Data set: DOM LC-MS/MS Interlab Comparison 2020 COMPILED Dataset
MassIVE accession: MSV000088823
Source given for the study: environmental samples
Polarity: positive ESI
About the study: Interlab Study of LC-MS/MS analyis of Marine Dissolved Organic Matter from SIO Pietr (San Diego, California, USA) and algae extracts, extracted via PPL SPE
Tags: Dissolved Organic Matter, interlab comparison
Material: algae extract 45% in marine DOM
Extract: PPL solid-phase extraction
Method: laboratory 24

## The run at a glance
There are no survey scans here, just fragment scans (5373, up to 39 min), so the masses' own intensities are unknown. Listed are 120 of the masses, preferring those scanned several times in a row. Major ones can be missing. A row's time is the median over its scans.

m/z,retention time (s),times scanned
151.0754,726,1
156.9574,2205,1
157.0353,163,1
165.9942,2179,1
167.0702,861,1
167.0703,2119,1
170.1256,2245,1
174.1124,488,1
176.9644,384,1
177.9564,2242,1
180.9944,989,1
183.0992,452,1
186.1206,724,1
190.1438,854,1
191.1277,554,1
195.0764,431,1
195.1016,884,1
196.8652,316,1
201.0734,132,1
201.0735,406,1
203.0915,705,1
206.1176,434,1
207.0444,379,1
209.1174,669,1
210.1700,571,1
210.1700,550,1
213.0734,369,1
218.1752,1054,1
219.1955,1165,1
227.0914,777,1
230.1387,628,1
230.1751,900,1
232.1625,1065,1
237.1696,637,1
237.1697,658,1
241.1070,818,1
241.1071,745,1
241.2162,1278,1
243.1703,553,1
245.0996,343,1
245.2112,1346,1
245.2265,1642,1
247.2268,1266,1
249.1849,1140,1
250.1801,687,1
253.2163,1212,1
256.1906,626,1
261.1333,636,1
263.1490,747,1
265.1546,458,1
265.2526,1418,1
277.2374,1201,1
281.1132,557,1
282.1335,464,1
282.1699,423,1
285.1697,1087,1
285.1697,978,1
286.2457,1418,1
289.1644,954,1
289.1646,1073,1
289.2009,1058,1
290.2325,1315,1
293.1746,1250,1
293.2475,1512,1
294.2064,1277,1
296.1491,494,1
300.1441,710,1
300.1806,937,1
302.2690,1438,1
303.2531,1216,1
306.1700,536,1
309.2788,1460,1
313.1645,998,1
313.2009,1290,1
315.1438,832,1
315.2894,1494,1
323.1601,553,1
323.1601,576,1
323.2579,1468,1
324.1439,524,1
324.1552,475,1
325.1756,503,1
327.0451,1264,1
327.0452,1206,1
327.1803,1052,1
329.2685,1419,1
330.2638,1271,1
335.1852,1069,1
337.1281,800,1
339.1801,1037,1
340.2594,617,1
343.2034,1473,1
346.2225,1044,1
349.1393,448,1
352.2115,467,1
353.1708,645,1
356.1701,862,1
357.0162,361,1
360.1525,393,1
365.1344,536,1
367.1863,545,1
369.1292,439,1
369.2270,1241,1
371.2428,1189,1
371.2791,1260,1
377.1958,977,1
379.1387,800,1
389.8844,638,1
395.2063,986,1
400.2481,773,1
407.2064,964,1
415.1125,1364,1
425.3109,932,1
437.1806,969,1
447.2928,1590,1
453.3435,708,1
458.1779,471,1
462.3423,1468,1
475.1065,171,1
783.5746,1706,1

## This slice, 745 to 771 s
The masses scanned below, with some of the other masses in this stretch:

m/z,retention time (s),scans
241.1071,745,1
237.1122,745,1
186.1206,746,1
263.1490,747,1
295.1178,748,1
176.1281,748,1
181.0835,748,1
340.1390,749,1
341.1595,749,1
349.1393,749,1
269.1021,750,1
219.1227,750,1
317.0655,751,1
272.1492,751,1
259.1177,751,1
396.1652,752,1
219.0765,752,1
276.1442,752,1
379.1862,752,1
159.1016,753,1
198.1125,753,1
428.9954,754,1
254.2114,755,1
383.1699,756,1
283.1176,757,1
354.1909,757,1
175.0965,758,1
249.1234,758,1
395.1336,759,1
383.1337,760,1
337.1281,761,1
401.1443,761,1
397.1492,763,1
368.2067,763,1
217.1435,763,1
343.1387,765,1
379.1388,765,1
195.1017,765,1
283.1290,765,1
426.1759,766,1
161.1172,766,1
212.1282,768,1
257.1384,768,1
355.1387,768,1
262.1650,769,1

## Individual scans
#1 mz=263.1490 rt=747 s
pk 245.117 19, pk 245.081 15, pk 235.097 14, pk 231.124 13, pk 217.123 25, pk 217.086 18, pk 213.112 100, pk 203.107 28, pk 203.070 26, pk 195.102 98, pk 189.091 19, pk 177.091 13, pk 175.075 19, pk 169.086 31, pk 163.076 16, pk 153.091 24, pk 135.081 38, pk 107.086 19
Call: Likely formula C12H22O6 ([M+H]+, ion C12H23O6+).
Fragment ions: m/z 107.086 C8H11+ | m/z 135.081 C9H11O+ | m/z 153.091 C9H13O2+ | m/z 163.076 C10H11O2+ | m/z 169.086 C9H13O3+ | m/z 175.075 C11H11O2+ | m/z 177.091 C11H13O2+ | m/z 195.102 C11H15O3+ | m/z 213.112 C11H17O4+ | m/z 231.124 C11H19O5+ (CH4O lost)

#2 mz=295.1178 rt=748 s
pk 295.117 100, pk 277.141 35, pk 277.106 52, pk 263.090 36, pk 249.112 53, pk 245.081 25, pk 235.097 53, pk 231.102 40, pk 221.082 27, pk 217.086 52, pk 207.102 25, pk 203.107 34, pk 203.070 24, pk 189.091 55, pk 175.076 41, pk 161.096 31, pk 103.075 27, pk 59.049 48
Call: Composition C15H19O6+; not identified further.
Fragment ions: m/z 59.049 C3H7O+ | m/z 103.075 C5H11O2+ | m/z 161.096 C11H13O+ | m/z 175.076 C11H11O2+ | m/z 189.091 C12H13O2+ | m/z 203.070 C12H11O3+ (C3H8O3 lost) | m/z 203.107 C13H15O2+ (C2H4O4 lost) | m/z 207.102 C12H15O3+ (C3H4O3 lost) | m/z 217.086 C13H13O3+ (C2H6O3 lost) | m/z 221.082 C12H13O4+ (C3H6O2 lost) | m/z 231.102 C14H15O3+ (CH2O2 + H2O lost) | m/z 235.097 C13H15O4+ (C2H4O2 lost) | m/z 245.081 C14H13O4+ | m/z 249.112 C14H17O4+ (CH2O2 lost) | m/z 295.117 C15H19O6+ (precursor)

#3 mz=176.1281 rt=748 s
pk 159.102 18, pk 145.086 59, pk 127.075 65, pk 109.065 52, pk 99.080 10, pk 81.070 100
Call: Likely formula C8H14O3 ([M+NH4]+, ion C8H18NO3+).
Fragment ions: m/z 81.070 C6H9+ | m/z 99.080 C6H11O+ (C2H7NO2 lost) | m/z 109.065 C7H9O+ | m/z 127.075 C7H11O2+ | m/z 145.086 C7H13O3+ (CH5N lost) | m/z 159.102 C8H15O3+ (NH3 lost)

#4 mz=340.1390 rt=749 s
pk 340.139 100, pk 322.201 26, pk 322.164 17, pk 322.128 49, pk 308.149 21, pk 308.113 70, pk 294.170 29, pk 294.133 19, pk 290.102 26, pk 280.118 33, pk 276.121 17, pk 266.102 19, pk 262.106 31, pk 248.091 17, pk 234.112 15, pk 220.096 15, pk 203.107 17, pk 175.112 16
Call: Composition C16H22NO7+; not identified further.
Fragment ions: m/z 175.112 C12H15O+ | m/z 203.107 C13H15O2+ | m/z 220.096 C12H14NO3+ | m/z 234.112 C13H16NO3+ | m/z 248.091 C13H14NO4+ (C3H8O3 lost) | m/z 266.102 C13H16NO5+ (C3H6O2 lost) | m/z 280.118 C14H18NO5+ (C2H4O2 lost) | m/z 290.102 C15H16NO5+ | m/z 294.133 C15H20NO5+ (CH2O2 lost) | m/z 308.113 C15H18NO6+ (CH4O lost) | m/z 322.128 C16H20NO6+ (H2O lost) | m/z 340.139 C16H22NO7+ (precursor)

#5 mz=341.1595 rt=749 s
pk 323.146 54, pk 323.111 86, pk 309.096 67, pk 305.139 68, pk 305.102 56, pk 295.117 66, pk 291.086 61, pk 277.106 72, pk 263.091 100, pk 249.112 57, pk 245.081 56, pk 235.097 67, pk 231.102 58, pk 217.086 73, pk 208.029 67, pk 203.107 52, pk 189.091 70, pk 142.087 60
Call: Likely formula C17H24O7 ([M+H]+, ion C17H25O7+).
Fragment ions: m/z 189.091 C12H13O2+ | m/z 203.107 C13H15O2+ | m/z 231.102 C14H15O3+ | m/z 235.097 C13H15O4+ | m/z 245.081 C14H13O4+ | m/z 249.112 C14H17O4+ (C3H8O3 lost) | m/z 263.091 C14H15O5+ | m/z 277.106 C15H17O5+ | m/z 295.117 C15H19O6+ (C2H6O lost) | m/z 305.139 C17H21O5+ (2 H2O lost)

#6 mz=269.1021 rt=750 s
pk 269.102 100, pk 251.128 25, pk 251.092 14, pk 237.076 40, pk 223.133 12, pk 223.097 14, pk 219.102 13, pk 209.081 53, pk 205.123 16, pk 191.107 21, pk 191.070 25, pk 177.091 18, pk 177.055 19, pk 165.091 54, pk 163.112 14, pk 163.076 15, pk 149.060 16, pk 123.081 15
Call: Composition C13H17O6+; not identified further.
Fragment ions: m/z 123.081 C8H11O+ | m/z 149.060 C9H9O2+ | m/z 163.076 C10H11O2+ | m/z 163.112 C11H15O+ | m/z 165.091 C10H13O2+ | m/z 177.055 C10H9O3+ (C3H8O3 lost) | m/z 177.091 C11H13O2+ (C2H4O4 lost) | m/z 191.070 C11H11O3+ (C2H6O3 lost) | m/z 191.107 C12H15O2+ (CH2O4 lost) | m/z 209.081 C11H13O4+ (C2H4O2 lost) | m/z 223.097 C12H15O4+ (CH2O2 lost) | m/z 237.076 C12H13O5+ (CH4O lost) | m/z 251.092 C13H15O5+ (H2O lost) | m/z 269.102 C13H17O6+ (precursor)

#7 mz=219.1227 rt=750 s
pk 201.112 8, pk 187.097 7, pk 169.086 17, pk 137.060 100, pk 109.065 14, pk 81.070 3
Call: Likely formula C10H18O5 ([M+H]+, ion C10H19O5+).
Fragment ions: m/z 109.065 C7H9O+ | m/z 137.060 C8H9O2+ | m/z 169.086 C9H13O3+ | m/z 187.097 C9H15O4+ (CH4O lost) | m/z 201.112 C10H17O4+ (H2O lost)

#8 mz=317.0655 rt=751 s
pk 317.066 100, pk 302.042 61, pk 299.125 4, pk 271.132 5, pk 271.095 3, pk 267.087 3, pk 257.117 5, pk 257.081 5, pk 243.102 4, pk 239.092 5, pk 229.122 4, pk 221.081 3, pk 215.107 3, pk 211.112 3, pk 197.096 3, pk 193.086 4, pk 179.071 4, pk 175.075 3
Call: Tentative composition C16H13O7+. Class: Flavonoids.
Fragment ions: m/z 302.042 C15H10O7+• | m/z 317.066 C16H13O7+ (precursor)

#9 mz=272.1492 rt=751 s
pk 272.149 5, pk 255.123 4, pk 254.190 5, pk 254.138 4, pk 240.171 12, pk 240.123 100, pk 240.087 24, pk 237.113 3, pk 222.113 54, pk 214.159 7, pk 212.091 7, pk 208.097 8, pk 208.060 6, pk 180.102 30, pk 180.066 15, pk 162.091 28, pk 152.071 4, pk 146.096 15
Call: Composition C13H22NO5+; not identified further.
Fragment ions: m/z 146.096 C10H12N+ | m/z 152.071 C8H10NO2+ | m/z 162.091 C10H12NO+ | m/z 180.102 C10H14NO2+ (C3H8O3 lost) | m/z 208.097 C11H14NO3+ | m/z 212.091 C10H14NO4+ (C3H8O lost) | m/z 222.113 C12H16NO3+ | m/z 240.123 C12H18NO4+ (CH4O lost) | m/z 272.149 C13H22NO5+ (precursor)

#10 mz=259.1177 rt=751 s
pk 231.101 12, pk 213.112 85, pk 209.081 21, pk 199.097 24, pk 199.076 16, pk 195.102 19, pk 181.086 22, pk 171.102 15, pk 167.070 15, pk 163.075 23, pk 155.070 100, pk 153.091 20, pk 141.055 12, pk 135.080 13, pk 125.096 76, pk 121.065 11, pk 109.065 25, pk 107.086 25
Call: Composition C12H19O6+; not identified further.
Fragment ions: m/z 107.086 C8H11+ | m/z 109.065 C7H9O+ | m/z 121.065 C8H9O+ | m/z 125.096 C8H13O+ | m/z 135.080 C9H11O+ | m/z 141.055 C7H9O3+ | m/z 153.091 C9H13O2+ | m/z 155.070 C8H11O3+ | m/z 163.075 C10H11O2+ | m/z 167.070 C9H11O3+ (C3H8O3 lost) | m/z 171.102 C9H15O3+ (C3H4O3 lost) | m/z 181.086 C10H13O3+ (C2H6O3 lost) | m/z 195.102 C11H15O3+ (CH2O2 + H2O lost) | m/z 199.097 C10H15O4+ (C2H4O2 lost) | m/z 209.081 C11H13O4+ | m/z 213.112 C11H17O4+ (CH2O2 lost)

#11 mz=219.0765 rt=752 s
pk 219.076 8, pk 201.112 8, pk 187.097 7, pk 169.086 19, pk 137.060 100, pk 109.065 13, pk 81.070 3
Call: Low-mass fragments fit 169.086 C9H13O3+, 137.060 C8H9O2+, 109.065 C7H9O+. No confident formula. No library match.

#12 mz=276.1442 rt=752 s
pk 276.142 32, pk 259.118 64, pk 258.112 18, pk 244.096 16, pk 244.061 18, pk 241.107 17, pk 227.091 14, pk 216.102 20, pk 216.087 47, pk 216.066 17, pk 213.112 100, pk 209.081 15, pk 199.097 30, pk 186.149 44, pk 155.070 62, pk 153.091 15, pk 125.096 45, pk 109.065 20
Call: Composition C12H22NO6+; not identified further.
Fragment ions: m/z 109.065 C7H9O+ | m/z 125.096 C8H13O+ | m/z 153.091 C9H13O2+ | m/z 155.070 C8H11O3+ | m/z 186.149 C10H20NO2+ (C2H2O4 lost) | m/z 199.097 C10H15O4+ (C2H7NO2 lost) | m/z 209.081 C11H13O4+ | m/z 213.112 C11H17O4+ (CH5NO2 lost) | m/z 216.087 C9H14NO5+ (C3H8O lost) | m/z 227.091 C11H15O5+ | m/z 241.107 C12H17O5+ (H2O + NH3 lost) | m/z 259.118 C12H19O6+ (NH3 lost) | m/z 276.142 C12H22NO6+ (precursor)

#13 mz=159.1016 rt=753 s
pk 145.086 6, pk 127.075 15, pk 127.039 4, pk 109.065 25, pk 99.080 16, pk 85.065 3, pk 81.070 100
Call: Likely formula C8H14O3 ([M+H]+, ion C8H15O3+).
Fragment ions: m/z 81.070 C6H9+ (C2H6O3 lost) | m/z 99.080 C6H11O+ (C2H4O2 lost) | m/z 109.065 C7H9O+ | m/z 127.075 C7H11O2+ (CH4O lost) | m/z 145.086 C7H13O3+ (CH2 lost)

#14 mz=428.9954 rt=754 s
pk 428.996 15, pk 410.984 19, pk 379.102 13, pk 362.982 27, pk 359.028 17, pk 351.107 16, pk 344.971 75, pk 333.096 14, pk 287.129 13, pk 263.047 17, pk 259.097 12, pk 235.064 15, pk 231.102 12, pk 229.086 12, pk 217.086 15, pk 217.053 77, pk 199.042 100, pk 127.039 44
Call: Low-mass fragments fit 127.039 C6H7O3+. No confident formula. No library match.

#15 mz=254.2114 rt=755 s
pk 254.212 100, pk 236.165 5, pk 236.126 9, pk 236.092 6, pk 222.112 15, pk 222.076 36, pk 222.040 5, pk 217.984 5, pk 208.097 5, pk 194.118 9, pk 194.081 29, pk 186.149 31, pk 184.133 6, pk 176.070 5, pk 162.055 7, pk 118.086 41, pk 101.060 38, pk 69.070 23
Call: Composition C15H28NO2+; not identified further.

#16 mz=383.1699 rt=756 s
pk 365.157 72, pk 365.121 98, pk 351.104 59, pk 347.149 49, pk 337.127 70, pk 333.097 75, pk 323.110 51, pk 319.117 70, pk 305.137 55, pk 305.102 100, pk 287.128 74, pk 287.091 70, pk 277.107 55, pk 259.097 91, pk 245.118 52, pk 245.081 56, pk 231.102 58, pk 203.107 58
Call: Likely formula C19H26O8 ([M+H]+, ion C19H27O8+).
Fragment ions: m/z 203.107 C13H15O2+ | m/z 231.102 C14H15O3+ | m/z 245.118 C15H17O3+ | m/z 277.107 C15H17O5+ | m/z 287.091 C16H15O5+ | m/z 287.128 C17H19O4+ | m/z 305.102 C16H17O6+ | m/z 347.149 C19H23O6+ (2 H2O lost)

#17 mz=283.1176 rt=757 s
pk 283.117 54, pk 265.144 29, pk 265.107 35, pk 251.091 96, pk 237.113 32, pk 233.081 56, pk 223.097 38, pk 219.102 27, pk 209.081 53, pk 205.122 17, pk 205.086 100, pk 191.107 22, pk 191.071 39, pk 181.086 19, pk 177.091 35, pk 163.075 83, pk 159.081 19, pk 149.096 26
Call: Composition C14H19O6+; not identified further.
Fragment ions: m/z 149.096 C10H13O+ | m/z 159.081 C11H11O+ | m/z 163.075 C10H11O2+ | m/z 177.091 C11H13O2+ | m/z 181.086 C10H13O3+ | m/z 191.071 C11H11O3+ (C3H8O3 lost) | m/z 191.107 C12H15O2+ (C2H4O4 lost) | m/z 205.086 C12H13O3+ (C2H6O3 lost) | m/z 205.122 C13H17O2+ (CH2O4 lost) | m/z 209.081 C11H13O4+ (C3H6O2 lost) | m/z 219.102 C13H15O3+ (CH2O2 + H2O lost) | m/z 223.097 C12H15O4+ (C2H4O2 lost) | m/z 233.081 C13H13O4+ | m/z 237.113 C13H17O4+ (CH2O2 lost) | m/z 251.091 C13H15O5+ (CH4O lost) | m/z 265.107 C14H17O5+ (H2O lost) | m/z 283.117 C14H19O6+ (precursor)

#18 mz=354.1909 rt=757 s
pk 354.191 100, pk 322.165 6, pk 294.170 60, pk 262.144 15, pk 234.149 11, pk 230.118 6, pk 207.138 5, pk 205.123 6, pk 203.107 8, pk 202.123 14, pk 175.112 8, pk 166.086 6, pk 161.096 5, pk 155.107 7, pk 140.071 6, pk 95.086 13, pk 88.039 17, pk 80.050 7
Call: Likely formula C18H27NO6 ([M+H]+, ion C18H28NO6+).
Structure candidates for C18H27NO6 [M+H]+, most likely first: COC(=O)CC1C(C(C)=CC=CC(C)C(=O)OC)CNC1C(=O)OC (in silico), p=0.14 | something else, p=0.86
Fragment ions: m/z 80.050 C5H6N+ | m/z 88.039 C3H6NO2+ | m/z 95.086 C7H11+ | m/z 140.071 C7H10NO2+ | m/z 155.107 C9H15O2+ | m/z 161.096 C11H13O+ | m/z 166.086 C9H12NO2+ | m/z 175.112 C12H15O+ | m/z 202.123 C13H16NO+ | m/z 203.107 C13H15O2+ | m/z 205.123 C13H17O2+ | m/z 207.138 C13H19O2+ | m/z 234.149 C14H20NO2+ | m/z 262.144 C15H20NO3+ (C3H8O3 lost) | m/z 294.170 C16H24NO4+ (C2H4O2 lost) | m/z 322.165 C17H24NO5+ (CH4O lost) | m/z 354.191 C18H28NO6+ (precursor)

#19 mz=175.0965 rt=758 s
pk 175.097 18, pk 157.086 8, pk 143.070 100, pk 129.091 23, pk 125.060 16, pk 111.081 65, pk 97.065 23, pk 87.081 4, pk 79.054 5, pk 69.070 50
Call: Composition C8H15O4+; not identified further.
Fragment ions: m/z 69.070 C5H9+ | m/z 79.054 C6H7+ | m/z 87.081 C5H11O+ (C3H4O3 lost) | m/z 97.065 C6H9O+ (C2H6O3 lost) | m/z 111.081 C7H11O+ (CH2O2 + H2O lost) | m/z 125.060 C7H9O2+ | m/z 129.091 C7H13O2+ (CH2O2 lost) | m/z 143.070 C7H11O3+ (CH4O lost) | m/z 157.086 C8H13O3+ (H2O lost) | m/z 175.097 C8H15O4+ (precursor)

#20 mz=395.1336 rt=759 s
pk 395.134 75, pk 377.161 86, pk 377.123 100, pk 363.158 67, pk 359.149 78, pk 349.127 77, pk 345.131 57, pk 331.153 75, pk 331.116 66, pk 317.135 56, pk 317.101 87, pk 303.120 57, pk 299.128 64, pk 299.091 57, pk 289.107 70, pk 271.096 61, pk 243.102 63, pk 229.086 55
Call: Likely formula C19H22O9 ([M+H]+, ion C19H23O9+).
Fragment ions: m/z 229.086 C14H13O3+ | m/z 243.102 C15H15O3+ | m/z 271.096 C16H15O4+ | m/z 289.107 C16H17O5+ | m/z 299.091 C17H15O5+ | m/z 299.128 C18H19O4+ (CH4O5 lost) | m/z 377.123 C19H21O8+ (H2O lost) | m/z 395.134 C19H23O9+ (precursor)

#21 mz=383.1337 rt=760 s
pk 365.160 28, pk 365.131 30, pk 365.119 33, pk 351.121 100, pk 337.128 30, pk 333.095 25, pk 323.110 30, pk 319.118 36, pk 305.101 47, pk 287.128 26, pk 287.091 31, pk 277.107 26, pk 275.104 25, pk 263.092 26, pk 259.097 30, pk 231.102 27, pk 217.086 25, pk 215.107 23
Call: Likely formula C18H22O9 ([M+H]+, ion C18H23O9+).
Fragment ions: m/z 215.107 C14H15O2+ | m/z 217.086 C13H13O3+ | m/z 231.102 C14H15O3+ | m/z 259.097 C15H15O4+ | m/z 263.092 C14H15O5+ | m/z 277.107 C15H17O5+ | m/z 287.091 C16H15O5+ | m/z 287.128 C17H19O4+ (CH4O5 lost) | m/z 319.118 C17H19O6+ (CH2O2 + H2O lost) | m/z 337.128 C17H21O7+ (CH2O2 lost)

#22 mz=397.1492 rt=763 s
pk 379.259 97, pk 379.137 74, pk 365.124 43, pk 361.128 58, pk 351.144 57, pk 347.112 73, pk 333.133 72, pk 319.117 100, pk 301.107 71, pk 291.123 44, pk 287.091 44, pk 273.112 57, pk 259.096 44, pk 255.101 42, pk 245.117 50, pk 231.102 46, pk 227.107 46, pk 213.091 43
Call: Likely formula C19H24O9 ([M+H]+, ion C19H25O9+).
Fragment ions: m/z 213.091 C14H13O2+ | m/z 227.107 C15H15O2+ | m/z 231.102 C14H15O3+ | m/z 245.117 C15H17O3+ | m/z 255.101 C16H15O3+ | m/z 259.096 C15H15O4+ | m/z 273.112 C16H17O4+ | m/z 287.091 C16H15O5+ | m/z 291.123 C16H19O5+ | m/z 301.107 C17H17O5+ | m/z 319.117 C17H19O6+ (C2H6O3 lost) | m/z 333.133 C18H21O6+ (CH2O2 + H2O lost) | m/z 351.144 C18H23O7+ (CH2O2 lost) | m/z 361.128 C19H21O7+ (2 H2O lost) | m/z 365.124 C18H21O8+ (CH4O lost)

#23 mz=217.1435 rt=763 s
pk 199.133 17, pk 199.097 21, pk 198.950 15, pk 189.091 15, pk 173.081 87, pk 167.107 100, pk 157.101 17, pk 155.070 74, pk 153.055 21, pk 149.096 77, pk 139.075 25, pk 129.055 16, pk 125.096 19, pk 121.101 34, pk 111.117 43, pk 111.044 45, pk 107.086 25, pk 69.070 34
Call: Likely formula C11H20O4 ([M+H]+, ion C11H21O4+).
Fragment ions: m/z 69.070 C5H9+ | m/z 107.086 C8H11+ | m/z 111.044 C6H7O2+ | m/z 111.117 C8H15+ | m/z 121.101 C9H13+ | m/z 125.096 C8H13O+ (C3H8O3 lost) | m/z 129.055 C6H9O3+ (C5H12O lost) | m/z 139.075 C8H11O2+ | m/z 149.096 C10H13O+ | m/z 155.070 C8H11O3+ | m/z 167.107 C10H15O2+ | m/z 173.081 C8H13O4+ (C3H8 lost) | m/z 199.133 C11H19O3+ (H2O lost)

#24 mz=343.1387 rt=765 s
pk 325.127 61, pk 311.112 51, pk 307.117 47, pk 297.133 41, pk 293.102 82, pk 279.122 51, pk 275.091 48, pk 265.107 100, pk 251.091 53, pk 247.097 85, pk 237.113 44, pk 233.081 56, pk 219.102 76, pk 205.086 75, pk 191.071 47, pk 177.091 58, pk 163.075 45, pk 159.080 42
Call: Likely formula C16H22O8 ([M+H]+, ion C16H23O8+).
Fragment ions: m/z 159.080 C11H11O+ | m/z 163.075 C10H11O2+ | m/z 177.091 C11H13O2+ | m/z 191.071 C11H11O3+ | m/z 205.086 C12H13O3+ | m/z 219.102 C13H15O3+ | m/z 233.081 C13H13O4+ | m/z 237.113 C13H17O4+ | m/z 247.097 C14H15O4+ | m/z 251.091 C13H15O5+ (C3H8O3 lost) | m/z 265.107 C14H17O5+ (C2H6O3 lost) | m/z 275.091 C15H15O5+ | m/z 279.122 C15H19O5+ (CH2O2 + H2O lost) | m/z 293.102 C15H17O6+ | m/z 297.133 C15H21O6+ (CH2O2 lost) | m/z 307.117 C16H19O6+ (2 H2O lost) | m/z 311.112 C15H19O7+ (CH4O lost) | m/z 325.127 C16H21O7+ (H2O lost)

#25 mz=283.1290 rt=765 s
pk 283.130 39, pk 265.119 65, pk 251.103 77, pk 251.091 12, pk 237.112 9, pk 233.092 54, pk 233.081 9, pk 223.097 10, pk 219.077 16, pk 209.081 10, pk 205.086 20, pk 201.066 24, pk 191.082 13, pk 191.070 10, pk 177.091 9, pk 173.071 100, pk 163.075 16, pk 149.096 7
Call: Composition C13H19N2O5+; not identified further.
Fragment ions: m/z 149.096 C10H13O+ | m/z 163.075 C10H11O2+ | m/z 173.071 C10H9N2O+ | m/z 177.091 C11H13O2+ | m/z 191.070 C11H11O3+ (C2H8N2O2 lost) | m/z 191.082 C10H11N2O2+ (C3H8O3 lost) | m/z 201.066 C11H9N2O2+ | m/z 205.086 C12H13O3+ (CH6N2O2 lost) | m/z 209.081 C11H13O4+ (C2H6N2O lost) | m/z 219.077 C11H11N2O3+ | m/z 223.097 C12H15O4+ (CH4N2O lost) | m/z 233.092 C12H13N2O3+ | m/z 251.103 C12H15N2O4+ (CH4O lost) | m/z 265.119 C13H17N2O4+ (H2O lost) | m/z 283.130 C13H19N2O5+ (precursor)

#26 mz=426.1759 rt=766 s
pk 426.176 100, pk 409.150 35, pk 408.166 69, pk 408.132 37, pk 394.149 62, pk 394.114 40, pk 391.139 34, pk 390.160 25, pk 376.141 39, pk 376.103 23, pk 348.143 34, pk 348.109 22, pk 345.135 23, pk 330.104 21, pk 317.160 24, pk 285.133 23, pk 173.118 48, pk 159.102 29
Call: Tentative composition C20H28NO9+.
Fragment ions: m/z 159.102 C8H15O3+ | m/z 173.118 C9H17O3+ | m/z 285.133 C14H21O6+ | m/z 317.160 C15H25O7+ | m/z 348.109 C17H18NO7+ | m/z 391.139 C20H23O8+ (H2O + NH3 lost) | m/z 394.149 C19H24NO8+ (CH4O lost) | m/z 408.166 C20H26NO8+ (H2O lost) | m/z 409.150 C20H25O9+ (NH3 lost) | m/z 426.176 C20H28NO9+ (precursor)

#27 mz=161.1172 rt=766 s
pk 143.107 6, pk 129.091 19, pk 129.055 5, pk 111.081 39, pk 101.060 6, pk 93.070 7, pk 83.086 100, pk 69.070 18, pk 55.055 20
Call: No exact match. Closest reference: Suberic acid, O=C(O)CCCCCCC(=O)O ([M+H-H2O]+ 157.0859), shifted by +4.0313 (+H4). Ion formula C8H17O3+. Most simply four more hydrogens, position undetermined. The formula is firmer than the structure.
Fragment ions: m/z 55.055 C4H7+ | m/z 69.070 C5H9+ (C3H8O3 lost) | m/z 83.086 C6H11+ (C2H6O3 lost) | m/z 93.070 C7H9+ | m/z 111.081 C7H11O+ | m/z 143.107 C8H15O2+ (H2O lost)

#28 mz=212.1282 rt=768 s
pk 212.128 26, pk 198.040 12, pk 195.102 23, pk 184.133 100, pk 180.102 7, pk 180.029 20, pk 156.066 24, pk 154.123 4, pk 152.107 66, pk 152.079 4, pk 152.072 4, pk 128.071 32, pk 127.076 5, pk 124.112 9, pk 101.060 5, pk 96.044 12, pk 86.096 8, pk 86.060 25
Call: Composition C11H18NO3+; not identified further. Class: Carboxylic acids and derivatives.
Fragment ions: m/z 86.060 C4H8NO+ | m/z 86.096 C5H12N+ | m/z 96.044 C5H6NO+ | m/z 101.060 C5H9O2+ | m/z 124.112 C8H14N+ (C3H4O3 lost) | m/z 127.076 C7H11O2+ (C4H7NO lost) | m/z 128.071 C6H10NO2+ (C5H8O lost) | m/z 152.107 C9H14NO+ (C2H4O2 lost) | m/z 154.123 C9H16NO+ (C2H2O2 lost) | m/z 156.066 C7H10NO3+ (C4H8 lost) | m/z 180.102 C10H14NO2+ (CH4O lost) | m/z 184.133 C10H18NO2+ (CO lost) | m/z 195.102 C11H15O3+ (NH3 lost) | m/z 212.128 C11H18NO3+ (precursor)

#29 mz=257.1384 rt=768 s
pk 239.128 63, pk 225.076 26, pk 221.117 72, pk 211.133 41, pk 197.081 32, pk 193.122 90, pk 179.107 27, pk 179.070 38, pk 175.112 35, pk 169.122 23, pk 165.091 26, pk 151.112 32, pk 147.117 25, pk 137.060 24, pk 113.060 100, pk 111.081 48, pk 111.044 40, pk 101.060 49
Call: Likely formula C13H20O5 ([M+H]+, ion C13H21O5+).
Fragment ions: m/z 101.060 C5H9O2+ | m/z 111.044 C6H7O2+ | m/z 111.081 C7H11O+ | m/z 113.060 C6H9O2+ | m/z 137.060 C8H9O2+ | m/z 147.117 C11H15+ | m/z 151.112 C10H15O+ | m/z 165.091 C10H13O2+ (C3H8O3 lost) | m/z 169.122 C10H17O2+ (C3H4O3 lost) | m/z 175.112 C12H15O+ | m/z 179.070 C10H11O3+ | m/z 179.107 C11H15O2+ (C2H6O3 lost) | m/z 193.122 C12H17O2+ (CH2O2 + H2O lost) | m/z 197.081 C10H13O4+ (C3H8O lost) | m/z 211.133 C12H19O3+ (CH2O2 lost) | m/z 221.117 C13H17O3+ (2 H2O lost) | m/z 239.128 C13H19O4+ (H2O lost)

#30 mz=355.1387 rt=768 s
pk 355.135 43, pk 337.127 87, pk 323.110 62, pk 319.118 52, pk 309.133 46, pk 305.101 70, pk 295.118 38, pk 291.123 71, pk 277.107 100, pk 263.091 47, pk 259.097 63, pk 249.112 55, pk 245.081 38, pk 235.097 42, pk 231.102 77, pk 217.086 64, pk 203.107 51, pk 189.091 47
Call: Likely formula C17H22O8 ([M+H]+, ion C17H23O8+).
Fragment ions: m/z 189.091 C12H13O2+ | m/z 203.107 C13H15O2+ | m/z 217.086 C13H13O3+ | m/z 231.102 C14H15O3+ | m/z 235.097 C13H15O4+ | m/z 245.081 C14H13O4+ | m/z 249.112 C14H17O4+ | m/z 259.097 C15H15O4+ | m/z 263.091 C14H15O5+ (C3H8O3 lost) | m/z 277.107 C15H17O5+ (C2H6O3 lost) | m/z 291.123 C16H19O5+ (CH2O2 + H2O lost) | m/z 295.118 C15H19O6+ (C2H4O2 lost) | m/z 305.101 C16H17O6+ | m/z 309.133 C16H21O6+ (CH2O2 lost) | m/z 319.118 C17H19O6+ (2 H2O lost) | m/z 355.135 C17H23O8+ (precursor)

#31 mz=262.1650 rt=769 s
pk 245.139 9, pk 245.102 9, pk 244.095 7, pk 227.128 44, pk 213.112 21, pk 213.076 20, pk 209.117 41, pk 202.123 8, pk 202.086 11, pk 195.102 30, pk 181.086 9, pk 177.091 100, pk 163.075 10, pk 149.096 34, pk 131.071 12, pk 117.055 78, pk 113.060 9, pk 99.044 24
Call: Likely formula C12H20O5 ([M+NH4]+, ion C12H24NO5+).
Fragment ions: m/z 99.044 C5H7O2+ | m/z 113.060 C6H9O2+ | m/z 117.055 C5H9O3+ | m/z 131.071 C6H11O3+ | m/z 149.096 C10H13O+ | m/z 163.075 C10H11O2+ | m/z 177.091 C11H13O2+ | m/z 181.086 C10H13O3+ | m/z 195.102 C11H15O3+ | m/z 209.117 C12H17O3+ (2 H2O + NH3 lost) | m/z 213.112 C11H17O4+ | m/z 227.128 C12H19O4+ (H2O + NH3 lost) | m/z 245.139 C12H21O5+ (NH3 lost)

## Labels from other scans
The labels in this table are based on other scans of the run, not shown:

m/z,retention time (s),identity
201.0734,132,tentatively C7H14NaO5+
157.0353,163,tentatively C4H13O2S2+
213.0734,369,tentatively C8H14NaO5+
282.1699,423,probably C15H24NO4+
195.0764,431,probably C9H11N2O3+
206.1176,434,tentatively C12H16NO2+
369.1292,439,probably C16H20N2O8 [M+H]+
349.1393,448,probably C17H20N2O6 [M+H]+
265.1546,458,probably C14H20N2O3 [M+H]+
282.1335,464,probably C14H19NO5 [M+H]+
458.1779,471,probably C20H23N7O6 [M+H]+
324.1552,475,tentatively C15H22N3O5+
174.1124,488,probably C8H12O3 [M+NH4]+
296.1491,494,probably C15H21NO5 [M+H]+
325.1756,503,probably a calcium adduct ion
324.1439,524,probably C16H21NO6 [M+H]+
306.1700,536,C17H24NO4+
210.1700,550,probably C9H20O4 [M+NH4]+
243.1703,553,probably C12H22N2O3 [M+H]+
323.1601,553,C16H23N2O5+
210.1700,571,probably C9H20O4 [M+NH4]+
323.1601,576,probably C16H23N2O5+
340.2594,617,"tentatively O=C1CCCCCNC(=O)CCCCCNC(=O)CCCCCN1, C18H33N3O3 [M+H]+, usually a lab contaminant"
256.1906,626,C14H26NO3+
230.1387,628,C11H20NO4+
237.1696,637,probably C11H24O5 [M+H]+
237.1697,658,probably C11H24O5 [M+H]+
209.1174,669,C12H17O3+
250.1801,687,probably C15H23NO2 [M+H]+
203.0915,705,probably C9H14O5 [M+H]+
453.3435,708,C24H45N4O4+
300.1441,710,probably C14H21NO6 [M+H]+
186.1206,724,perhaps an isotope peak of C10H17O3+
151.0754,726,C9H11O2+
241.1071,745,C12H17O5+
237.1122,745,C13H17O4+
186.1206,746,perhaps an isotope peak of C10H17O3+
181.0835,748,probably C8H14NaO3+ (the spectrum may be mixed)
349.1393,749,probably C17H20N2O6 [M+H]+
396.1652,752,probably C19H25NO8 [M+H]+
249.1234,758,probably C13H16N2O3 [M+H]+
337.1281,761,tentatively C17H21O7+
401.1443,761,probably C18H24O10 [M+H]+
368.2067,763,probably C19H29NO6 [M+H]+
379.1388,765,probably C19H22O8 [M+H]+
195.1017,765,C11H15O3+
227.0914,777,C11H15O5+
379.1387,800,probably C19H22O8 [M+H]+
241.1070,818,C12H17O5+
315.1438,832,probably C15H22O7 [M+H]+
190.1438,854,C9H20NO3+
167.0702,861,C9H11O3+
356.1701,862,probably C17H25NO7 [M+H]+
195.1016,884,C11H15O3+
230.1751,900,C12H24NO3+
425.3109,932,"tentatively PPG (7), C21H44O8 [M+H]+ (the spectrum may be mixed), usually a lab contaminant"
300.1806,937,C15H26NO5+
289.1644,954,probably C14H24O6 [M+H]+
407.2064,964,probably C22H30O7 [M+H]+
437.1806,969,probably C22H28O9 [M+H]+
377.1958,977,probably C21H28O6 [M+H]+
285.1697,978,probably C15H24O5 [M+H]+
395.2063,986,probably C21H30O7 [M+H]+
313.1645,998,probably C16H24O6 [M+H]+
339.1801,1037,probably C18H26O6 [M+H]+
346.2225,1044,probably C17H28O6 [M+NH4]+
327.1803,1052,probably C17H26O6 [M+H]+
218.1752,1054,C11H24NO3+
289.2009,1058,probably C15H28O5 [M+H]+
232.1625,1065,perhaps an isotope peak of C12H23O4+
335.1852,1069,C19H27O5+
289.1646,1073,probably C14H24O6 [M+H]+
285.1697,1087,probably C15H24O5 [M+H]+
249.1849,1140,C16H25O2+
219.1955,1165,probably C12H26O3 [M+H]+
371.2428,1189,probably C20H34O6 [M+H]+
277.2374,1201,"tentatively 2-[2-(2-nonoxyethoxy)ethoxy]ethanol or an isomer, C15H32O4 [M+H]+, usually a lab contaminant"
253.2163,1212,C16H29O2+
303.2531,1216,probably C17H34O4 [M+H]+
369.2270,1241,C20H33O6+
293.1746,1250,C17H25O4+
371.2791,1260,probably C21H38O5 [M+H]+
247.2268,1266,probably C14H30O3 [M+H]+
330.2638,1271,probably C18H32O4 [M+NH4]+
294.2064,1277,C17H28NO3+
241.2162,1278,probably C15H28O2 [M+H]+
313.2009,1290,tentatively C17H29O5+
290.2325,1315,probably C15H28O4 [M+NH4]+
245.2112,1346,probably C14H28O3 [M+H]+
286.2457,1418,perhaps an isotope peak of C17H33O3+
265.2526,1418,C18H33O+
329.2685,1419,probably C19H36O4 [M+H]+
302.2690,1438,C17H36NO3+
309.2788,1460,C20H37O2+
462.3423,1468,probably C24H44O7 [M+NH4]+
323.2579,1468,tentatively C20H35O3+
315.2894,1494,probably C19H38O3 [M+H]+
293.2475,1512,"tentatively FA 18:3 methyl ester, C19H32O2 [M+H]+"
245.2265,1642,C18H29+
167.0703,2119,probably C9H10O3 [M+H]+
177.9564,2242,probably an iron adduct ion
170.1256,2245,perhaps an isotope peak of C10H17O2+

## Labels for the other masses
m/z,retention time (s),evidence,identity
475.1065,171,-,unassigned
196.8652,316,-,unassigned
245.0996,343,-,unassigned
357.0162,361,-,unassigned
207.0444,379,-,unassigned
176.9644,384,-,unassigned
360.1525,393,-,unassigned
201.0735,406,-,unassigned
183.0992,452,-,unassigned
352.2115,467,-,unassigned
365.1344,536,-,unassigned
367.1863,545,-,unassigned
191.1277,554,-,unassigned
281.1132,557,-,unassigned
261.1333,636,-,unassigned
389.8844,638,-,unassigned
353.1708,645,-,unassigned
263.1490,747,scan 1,probably C12H22O6 [M+H]+
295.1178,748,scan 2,C15H19O6+
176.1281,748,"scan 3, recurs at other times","probably C8H14O3 [M+NH4]+ (perhaps background, or a peak's tail)"
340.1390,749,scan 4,C16H22NO7+
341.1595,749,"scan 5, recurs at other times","probably C17H24O7 [M+H]+ (perhaps background, or a peak's tail)"
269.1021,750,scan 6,C13H17O6+
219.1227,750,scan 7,probably C10H18O5 [M+H]+
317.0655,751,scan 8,tentatively C16H13O7+
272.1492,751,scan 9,C13H22NO5+
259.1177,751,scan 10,C12H19O6+
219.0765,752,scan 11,unassigned
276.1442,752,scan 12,C12H22NO6+
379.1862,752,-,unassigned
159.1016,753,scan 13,probably C8H14O3 [M+H]+
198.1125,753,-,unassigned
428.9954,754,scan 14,unassigned
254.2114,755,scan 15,probably C15H28NO2+
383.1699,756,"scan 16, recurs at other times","probably C19H26O8 [M+H]+ (perhaps background, or a peak's tail)"
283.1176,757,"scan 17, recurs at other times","C14H19O6+ (perhaps background, or a peak's tail)"
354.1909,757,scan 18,probably C18H27NO6 [M+H]+
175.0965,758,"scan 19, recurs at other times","C8H15O4+ (perhaps background, or a peak's tail)"
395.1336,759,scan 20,probably C19H22O9 [M+H]+
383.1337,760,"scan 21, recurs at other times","probably C18H22O9 [M+H]+ (perhaps background, or a peak's tail)"
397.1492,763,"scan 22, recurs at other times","probably C19H24O9 [M+H]+ (perhaps background, or a peak's tail)"
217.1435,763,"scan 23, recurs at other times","probably C11H20O4 [M+H]+ (perhaps background, or a peak's tail)"
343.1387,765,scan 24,probably C16H22O8 [M+H]+
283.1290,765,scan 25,C13H19N2O5+
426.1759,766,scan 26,tentatively C20H28NO9+
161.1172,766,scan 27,C8H17O3+
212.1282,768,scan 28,C11H18NO3+
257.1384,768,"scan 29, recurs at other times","probably C13H20O5 [M+H]+ (perhaps background, or a peak's tail)"
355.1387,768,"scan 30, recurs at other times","probably C17H22O8 [M+H]+ (perhaps background, or a peak's tail)"
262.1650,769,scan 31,probably C12H20O5 [M+NH4]+
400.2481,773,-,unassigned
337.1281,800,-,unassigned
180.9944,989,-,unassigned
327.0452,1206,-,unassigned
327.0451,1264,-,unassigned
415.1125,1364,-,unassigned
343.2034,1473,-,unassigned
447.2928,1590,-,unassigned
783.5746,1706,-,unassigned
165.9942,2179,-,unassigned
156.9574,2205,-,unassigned